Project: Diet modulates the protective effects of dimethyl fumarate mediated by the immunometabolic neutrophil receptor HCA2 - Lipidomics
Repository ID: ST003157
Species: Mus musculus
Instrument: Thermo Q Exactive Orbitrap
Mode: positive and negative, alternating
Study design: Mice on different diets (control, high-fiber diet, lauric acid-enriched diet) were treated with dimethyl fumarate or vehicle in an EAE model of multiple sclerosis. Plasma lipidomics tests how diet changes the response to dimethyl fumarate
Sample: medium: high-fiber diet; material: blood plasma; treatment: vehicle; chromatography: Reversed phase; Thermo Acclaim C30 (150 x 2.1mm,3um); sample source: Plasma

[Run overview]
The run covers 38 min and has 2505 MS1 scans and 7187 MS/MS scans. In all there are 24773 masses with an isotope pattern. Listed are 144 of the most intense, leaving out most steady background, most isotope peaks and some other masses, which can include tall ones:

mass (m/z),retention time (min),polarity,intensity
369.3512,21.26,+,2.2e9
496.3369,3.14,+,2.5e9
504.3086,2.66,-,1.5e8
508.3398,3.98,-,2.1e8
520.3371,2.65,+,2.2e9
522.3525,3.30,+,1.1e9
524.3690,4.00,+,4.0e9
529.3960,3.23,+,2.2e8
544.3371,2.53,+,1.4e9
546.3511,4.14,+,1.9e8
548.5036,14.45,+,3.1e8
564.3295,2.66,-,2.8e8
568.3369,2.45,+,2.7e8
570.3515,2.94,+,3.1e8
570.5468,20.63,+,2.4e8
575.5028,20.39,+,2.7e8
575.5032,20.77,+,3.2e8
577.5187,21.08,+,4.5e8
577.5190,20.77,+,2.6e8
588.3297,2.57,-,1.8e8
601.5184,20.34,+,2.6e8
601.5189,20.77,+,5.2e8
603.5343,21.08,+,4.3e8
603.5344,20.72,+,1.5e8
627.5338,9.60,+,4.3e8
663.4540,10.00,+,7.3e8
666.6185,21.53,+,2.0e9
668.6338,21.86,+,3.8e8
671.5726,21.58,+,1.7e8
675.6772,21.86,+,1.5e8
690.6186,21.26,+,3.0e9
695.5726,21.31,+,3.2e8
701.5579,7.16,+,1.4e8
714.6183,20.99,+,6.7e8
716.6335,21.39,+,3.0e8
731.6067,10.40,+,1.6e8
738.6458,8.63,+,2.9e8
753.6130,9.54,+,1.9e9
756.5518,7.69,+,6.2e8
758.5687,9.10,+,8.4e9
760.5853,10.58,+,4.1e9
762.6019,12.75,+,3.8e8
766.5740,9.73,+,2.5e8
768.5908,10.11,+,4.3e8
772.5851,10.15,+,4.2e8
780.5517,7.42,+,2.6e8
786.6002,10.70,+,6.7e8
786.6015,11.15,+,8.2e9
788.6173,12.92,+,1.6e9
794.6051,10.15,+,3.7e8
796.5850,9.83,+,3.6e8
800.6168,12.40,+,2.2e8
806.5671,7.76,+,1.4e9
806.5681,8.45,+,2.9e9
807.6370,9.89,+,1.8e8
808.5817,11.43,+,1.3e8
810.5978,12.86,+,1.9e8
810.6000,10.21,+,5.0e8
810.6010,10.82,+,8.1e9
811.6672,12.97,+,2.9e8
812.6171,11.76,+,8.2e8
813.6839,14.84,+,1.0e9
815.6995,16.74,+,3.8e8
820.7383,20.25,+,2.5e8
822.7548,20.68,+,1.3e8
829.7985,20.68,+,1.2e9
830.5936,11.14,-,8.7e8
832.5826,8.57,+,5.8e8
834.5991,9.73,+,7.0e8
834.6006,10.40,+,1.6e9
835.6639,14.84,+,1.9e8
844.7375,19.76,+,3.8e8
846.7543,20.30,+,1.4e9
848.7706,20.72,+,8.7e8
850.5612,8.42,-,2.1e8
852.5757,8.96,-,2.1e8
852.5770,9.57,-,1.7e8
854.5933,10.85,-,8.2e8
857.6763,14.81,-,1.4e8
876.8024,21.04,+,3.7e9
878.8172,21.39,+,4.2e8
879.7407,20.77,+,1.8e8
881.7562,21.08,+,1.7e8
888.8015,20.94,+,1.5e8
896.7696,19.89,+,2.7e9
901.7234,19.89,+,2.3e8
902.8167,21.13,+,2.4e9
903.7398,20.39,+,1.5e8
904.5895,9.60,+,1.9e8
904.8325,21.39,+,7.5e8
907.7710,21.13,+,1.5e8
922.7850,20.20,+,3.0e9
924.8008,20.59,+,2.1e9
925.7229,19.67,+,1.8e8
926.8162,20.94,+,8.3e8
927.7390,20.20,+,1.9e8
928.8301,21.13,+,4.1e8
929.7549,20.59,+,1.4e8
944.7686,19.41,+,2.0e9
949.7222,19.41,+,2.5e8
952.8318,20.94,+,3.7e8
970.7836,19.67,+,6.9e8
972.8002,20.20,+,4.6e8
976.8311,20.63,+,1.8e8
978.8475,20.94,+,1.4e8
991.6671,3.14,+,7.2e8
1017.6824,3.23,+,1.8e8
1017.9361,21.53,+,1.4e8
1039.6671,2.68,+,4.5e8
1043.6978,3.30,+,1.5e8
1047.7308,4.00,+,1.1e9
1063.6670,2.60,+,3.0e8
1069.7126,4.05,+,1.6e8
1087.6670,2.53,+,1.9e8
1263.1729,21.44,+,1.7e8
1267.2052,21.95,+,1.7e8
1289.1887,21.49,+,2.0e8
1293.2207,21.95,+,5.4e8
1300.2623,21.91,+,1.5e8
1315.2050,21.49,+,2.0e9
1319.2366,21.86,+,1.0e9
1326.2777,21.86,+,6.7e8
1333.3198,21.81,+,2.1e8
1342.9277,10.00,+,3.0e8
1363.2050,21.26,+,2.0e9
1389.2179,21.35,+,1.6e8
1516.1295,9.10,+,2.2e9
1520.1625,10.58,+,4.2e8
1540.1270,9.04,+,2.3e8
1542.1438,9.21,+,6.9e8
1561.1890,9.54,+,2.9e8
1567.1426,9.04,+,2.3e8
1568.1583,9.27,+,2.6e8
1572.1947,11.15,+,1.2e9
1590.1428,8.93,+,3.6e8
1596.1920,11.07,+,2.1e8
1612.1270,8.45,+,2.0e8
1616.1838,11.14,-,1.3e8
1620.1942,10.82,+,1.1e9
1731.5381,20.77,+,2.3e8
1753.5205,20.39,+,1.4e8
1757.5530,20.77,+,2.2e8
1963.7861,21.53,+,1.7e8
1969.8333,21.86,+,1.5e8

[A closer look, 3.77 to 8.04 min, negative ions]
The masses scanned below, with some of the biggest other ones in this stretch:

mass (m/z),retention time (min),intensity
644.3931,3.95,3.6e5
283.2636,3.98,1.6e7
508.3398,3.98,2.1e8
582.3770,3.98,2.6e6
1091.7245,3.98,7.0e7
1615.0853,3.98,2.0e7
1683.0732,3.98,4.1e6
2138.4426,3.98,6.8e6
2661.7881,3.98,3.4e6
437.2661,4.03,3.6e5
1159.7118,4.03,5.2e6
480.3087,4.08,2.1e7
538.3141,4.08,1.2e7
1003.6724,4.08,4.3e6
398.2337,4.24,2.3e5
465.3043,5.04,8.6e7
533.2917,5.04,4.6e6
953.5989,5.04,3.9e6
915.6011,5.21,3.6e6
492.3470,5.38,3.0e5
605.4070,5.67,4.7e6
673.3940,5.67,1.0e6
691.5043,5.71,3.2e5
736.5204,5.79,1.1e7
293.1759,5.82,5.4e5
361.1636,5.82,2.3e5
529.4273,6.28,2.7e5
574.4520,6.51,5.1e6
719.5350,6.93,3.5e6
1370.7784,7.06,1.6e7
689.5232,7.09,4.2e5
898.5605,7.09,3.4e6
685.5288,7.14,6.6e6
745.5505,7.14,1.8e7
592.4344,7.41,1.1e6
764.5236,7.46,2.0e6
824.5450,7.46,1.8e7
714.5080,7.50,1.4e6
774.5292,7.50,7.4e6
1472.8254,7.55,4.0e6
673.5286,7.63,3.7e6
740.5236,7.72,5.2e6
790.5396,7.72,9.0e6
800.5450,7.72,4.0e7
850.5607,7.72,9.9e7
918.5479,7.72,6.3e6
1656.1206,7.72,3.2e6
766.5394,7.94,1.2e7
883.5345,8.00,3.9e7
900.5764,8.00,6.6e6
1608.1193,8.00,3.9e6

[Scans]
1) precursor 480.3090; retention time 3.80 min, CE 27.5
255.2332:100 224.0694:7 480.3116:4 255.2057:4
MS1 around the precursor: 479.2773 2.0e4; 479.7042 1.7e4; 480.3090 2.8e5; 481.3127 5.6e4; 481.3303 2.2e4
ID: Assigned ions: 255.2332 C16H31O2-, 224.0694 C7H15NO5P-. Ion C23H47NO7P-, likely [M-H]- of C23H48NO7P; structure open. Estimated probability 0.98.

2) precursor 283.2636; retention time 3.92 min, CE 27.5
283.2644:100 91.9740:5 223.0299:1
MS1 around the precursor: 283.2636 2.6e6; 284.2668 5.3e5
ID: Tentative composition C18H35O2-. A better scan would help confirm this.

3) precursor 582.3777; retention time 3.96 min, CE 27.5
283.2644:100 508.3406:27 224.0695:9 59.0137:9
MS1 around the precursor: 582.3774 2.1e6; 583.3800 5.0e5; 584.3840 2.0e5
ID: Assigned product ions: 508.3406 C25H51NO7P-, 283.2644 C18H35O2-, 224.0695 C7H15NO5P-. Probably LPC 18:0, C26H54NO7P, as [M+CH3COO]-. Estimated probability 0.77.

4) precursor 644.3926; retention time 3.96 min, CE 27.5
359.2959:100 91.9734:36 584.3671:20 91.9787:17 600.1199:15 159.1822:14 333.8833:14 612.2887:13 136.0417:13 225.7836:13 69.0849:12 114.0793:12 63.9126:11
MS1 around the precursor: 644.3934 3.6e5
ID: Assigned ions: 359.2959 C24H39O2-, 136.0417 C7H6NO2-. Tentative composition C33H59NO9P-. Some main peaks are unassigned, so the spectrum may be mixed.

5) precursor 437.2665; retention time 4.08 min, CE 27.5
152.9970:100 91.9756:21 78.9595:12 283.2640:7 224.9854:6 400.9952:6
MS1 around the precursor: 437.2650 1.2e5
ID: Fragments: 152.9970 C3H6O5P-, 78.9595 O3P-. Tentatively the lipid LPA 18:0 (C21H43O7P, [M-H]-). Estimated probability 0.63.

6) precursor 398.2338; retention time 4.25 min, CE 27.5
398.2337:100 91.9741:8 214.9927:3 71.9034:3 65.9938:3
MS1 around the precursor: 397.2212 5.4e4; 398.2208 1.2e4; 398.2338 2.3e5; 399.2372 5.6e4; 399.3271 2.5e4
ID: Tentative composition C24H32NO4-.

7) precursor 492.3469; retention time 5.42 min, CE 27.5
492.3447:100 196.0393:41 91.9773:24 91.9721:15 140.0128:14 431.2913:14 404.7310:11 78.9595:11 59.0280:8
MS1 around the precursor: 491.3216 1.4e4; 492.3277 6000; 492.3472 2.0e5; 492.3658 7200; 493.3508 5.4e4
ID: Tentative composition C25H51NO6P-. The call may need more than this one scan.

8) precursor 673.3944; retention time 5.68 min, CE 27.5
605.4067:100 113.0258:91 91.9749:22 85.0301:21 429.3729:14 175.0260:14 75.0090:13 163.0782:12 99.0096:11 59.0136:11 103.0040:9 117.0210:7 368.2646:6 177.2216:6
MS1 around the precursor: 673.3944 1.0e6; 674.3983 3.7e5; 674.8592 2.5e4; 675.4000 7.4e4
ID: Ion C36H58NaO10-, likely [M-H+HCOONa]- of C35H58O8; structure open. This ion alone may not settle the call. Estimated probability 0.90.

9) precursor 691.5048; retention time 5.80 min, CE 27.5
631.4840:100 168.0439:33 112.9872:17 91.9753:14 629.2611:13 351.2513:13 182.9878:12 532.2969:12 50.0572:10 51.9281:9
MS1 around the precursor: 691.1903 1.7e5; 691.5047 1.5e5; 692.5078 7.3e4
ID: Assigned ions: 631.4840 C34H68N2O6P-, 168.0439 C4H11NO4P-, 112.9872 C4HO4-. [M+HCOO]- of SM 30:1;O2, C35H71N2O6P. Estimated probability 0.92.

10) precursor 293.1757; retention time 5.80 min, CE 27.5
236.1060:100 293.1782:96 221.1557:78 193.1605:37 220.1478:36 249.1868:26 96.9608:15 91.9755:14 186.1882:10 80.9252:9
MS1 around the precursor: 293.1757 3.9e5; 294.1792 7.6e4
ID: Assigned product ions: 249.1868 C16H25O2-, 221.1557 C14H21O2-, 193.1605 C13H21O-. [M-H]- of C17H26O4; probably CC(C)(C)C1=CC(O)(CCC(=O)O)C=C(C(C)(C)C)C1=O or a near isomer. Estimated probability 0.80.
Ranked candidates for C17H26O4 [M-H]-:
- CC(C)(C)C1=CC(O)(CCC(=O)O)C=C(C(C)(C)C)C1=O (0.43)
- something else (0.57)

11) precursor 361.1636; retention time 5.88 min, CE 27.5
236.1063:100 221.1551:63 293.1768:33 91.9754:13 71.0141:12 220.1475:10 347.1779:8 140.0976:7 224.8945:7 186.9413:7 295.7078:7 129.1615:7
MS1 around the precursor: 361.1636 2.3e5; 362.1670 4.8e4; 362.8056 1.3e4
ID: Elutes with scan 10, and the two masses fit one molecule, C17H26O4, as [M-H]- there and [M-H+HCOONa]- here. That would make the ion C18H26NaO6-.

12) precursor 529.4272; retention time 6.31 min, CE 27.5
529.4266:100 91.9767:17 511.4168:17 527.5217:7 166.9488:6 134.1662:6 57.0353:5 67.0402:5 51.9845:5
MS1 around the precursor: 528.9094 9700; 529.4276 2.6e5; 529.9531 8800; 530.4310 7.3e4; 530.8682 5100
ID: Fragments: 511.4168 C34H55O3-, 57.0353 C3H5O-. Tentative composition C34H57O4-.

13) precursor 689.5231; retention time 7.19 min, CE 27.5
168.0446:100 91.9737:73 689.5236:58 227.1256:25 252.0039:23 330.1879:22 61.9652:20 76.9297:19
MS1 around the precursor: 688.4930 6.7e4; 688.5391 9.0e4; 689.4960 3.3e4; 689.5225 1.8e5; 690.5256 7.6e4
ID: Tentative composition C37H74N2O7P-. This ion alone may not settle the call.

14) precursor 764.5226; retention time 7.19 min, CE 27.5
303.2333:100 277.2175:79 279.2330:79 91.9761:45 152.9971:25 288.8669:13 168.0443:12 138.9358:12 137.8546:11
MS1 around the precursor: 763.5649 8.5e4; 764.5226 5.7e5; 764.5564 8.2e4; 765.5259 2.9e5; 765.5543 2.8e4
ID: Fragment formulas: 303.2333 C20H31O2-, 279.2330 C18H31O2-, 277.2175 C18H29O2-. Ion C43H75NO8P-, likely [M-H]- of C43H76NO8P; structure open. Estimated probability 0.97.

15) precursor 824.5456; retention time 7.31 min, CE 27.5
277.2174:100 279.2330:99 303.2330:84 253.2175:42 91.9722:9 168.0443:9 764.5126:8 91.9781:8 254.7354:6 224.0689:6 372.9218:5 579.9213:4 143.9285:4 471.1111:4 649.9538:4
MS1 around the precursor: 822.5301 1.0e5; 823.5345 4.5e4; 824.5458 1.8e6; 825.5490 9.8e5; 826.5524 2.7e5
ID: Fragments: 303.2330 C20H31O2-, 279.2330 C18H31O2-, 277.2174 C18H29O2-. [M+HCOO]- of PC 36:5, C44H78NO8P. Estimated probability 0.96.

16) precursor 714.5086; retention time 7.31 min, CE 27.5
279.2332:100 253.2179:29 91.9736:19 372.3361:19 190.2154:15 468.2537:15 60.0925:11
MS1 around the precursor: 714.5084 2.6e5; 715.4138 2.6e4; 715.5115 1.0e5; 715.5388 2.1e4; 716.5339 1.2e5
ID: Composition C39H73NO8P-; not identified further. This ion alone may not settle the call. Estimated probability 0.92.

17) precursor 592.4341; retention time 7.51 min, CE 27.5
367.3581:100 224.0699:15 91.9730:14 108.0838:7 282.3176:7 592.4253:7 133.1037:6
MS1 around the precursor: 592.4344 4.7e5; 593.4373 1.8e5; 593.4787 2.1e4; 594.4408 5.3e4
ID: Peaks explained: 367.3581 C24H47O2-, 224.0699 C7H15NO5P-. Tentative composition C31H63NO7P-. Estimated probability 0.60.
Ranked candidates for C31H64NO7P [M-H]-:
- CCCCCCCCCCCCCCCCCCCCCCCC(=O)OCC(O)COP(=O)(O)OCCN(C)C (0.42)
- something else (0.58)

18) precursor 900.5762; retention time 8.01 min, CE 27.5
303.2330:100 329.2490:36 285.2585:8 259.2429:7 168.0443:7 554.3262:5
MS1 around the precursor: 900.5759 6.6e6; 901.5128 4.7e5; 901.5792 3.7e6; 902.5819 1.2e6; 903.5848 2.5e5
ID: Fragment formulas: 329.2490 C22H33O2-, 303.2330 C20H31O2-, 285.2585 C21H33-. phosphatidylcholine; PC 20:4_22:5; C50H82NO8P; [M+HCOO]-.

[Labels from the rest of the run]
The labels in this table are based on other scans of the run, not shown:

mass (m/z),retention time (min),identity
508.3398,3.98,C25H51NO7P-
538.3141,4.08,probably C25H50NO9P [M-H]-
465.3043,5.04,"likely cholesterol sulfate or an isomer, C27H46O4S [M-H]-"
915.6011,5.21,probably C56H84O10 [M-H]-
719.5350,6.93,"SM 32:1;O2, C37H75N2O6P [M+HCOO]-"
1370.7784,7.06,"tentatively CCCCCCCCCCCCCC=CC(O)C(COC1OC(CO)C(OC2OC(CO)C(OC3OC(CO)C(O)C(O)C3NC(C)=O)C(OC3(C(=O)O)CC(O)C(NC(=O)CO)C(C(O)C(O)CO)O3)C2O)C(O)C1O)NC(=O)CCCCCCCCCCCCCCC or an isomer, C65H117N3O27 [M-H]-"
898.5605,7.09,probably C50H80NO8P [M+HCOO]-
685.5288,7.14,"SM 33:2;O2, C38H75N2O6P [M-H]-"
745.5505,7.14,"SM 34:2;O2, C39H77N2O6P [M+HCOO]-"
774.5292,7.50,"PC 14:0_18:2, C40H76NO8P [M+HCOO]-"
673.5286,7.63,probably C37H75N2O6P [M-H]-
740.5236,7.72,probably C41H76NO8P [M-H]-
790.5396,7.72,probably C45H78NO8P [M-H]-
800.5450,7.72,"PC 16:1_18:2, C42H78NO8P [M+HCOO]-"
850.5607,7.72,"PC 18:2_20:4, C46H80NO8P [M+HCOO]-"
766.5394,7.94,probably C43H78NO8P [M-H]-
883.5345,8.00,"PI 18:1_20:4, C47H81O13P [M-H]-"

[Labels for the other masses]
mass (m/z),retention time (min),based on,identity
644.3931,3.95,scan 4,tentatively C33H59NO9P- (the spectrum may be mixed)
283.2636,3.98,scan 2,tentatively C18H35O2-
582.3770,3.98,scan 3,"likely LPC 18:0, C26H54NO7P [M+CH3COO]-"
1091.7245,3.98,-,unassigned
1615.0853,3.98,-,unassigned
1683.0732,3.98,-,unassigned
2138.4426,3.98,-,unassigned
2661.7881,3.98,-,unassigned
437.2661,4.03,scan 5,"tentatively LPA 18:0, C21H43O7P [M-H]-"
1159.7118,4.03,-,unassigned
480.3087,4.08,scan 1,probably C23H48NO7P [M-H]-
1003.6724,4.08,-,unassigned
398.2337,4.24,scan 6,tentatively C24H32NO4-
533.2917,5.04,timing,probably [M-H+HCOONa]- of the molecule that gives 465.3043 (likely cholesterol sulfate or an isomer)
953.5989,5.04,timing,probably [2M+Na-2H]- of the molecule that gives 465.3043 (likely cholesterol sulfate or an isomer)
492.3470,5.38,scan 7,tentatively C25H51NO6P-
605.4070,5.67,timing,probably [M-H]- of the molecule that gives 673.3940 (C35H58O8)
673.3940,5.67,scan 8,probably C35H58O8 [M-H+HCOONa]-
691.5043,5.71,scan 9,"SM 30:1;O2, C35H71N2O6P [M+HCOO]-"
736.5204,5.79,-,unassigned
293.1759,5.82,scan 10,"likely CC(C)(C)C1=CC(O)(CCC(=O)O)C=C(C(C)(C)C)C1=O or an isomer, C17H26O4 [M-H]-, usually a lab contaminant"
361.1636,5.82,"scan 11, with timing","probably [M-H+HCOONa]- of the molecule that gives 293.1759 (likely CC(C)(C)C1=CC(O)(CCC(=O)O)C=C(C(C)(C)C)C1=O or an isomer), usually a lab contaminant"
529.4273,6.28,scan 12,tentatively C34H57O4-
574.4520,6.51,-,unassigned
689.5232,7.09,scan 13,tentatively C37H74N2O7P-
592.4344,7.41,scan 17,tentatively C31H63NO7P-
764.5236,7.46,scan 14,probably C43H76NO8P [M-H]-
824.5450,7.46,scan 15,"PC 36:5, C44H78NO8P [M+HCOO]-"
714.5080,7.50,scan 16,probably C39H73NO8P-
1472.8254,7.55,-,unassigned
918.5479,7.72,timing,probably [M+HCOO+HCOONa]- of the molecule that gives 850.5607 (PC 18:2_20:4)
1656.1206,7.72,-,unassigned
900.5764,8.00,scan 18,"PC 20:4_22:5, C50H82NO8P [M+HCOO]-"
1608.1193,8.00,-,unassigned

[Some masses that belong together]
- At 5.04 min, 3 masses probably come from one molecule, likely cholesterol sulfate or an isomer (C27H46O4S): 465.3043 [M-H]-, 533.2917 [M-H+HCOONa]- and 953.5989 [2M+Na-2H]-.
- At 5.67 min, 2 masses probably come from one molecule, C35H58O8: 673.3940 [M-H+HCOONa]- and 605.4070 [M-H]-.
- At 5.82 min, 2 masses probably come from one molecule, likely CC(C)(C)C1=CC(O)(CCC(=O)O)C=C(C(C)(C)C)C1=O or an isomer (C17H26O4), usually a lab contaminant: 293.1759 [M-H]- and 361.1636 [M-H+HCOONa]-.
- At 7.72 min, 2 masses probably come from one molecule, PC 18:2_20:4 (C46H80NO8P): 850.5607 [M+HCOO]- and 918.5479 [M+HCOO+HCOONa]-.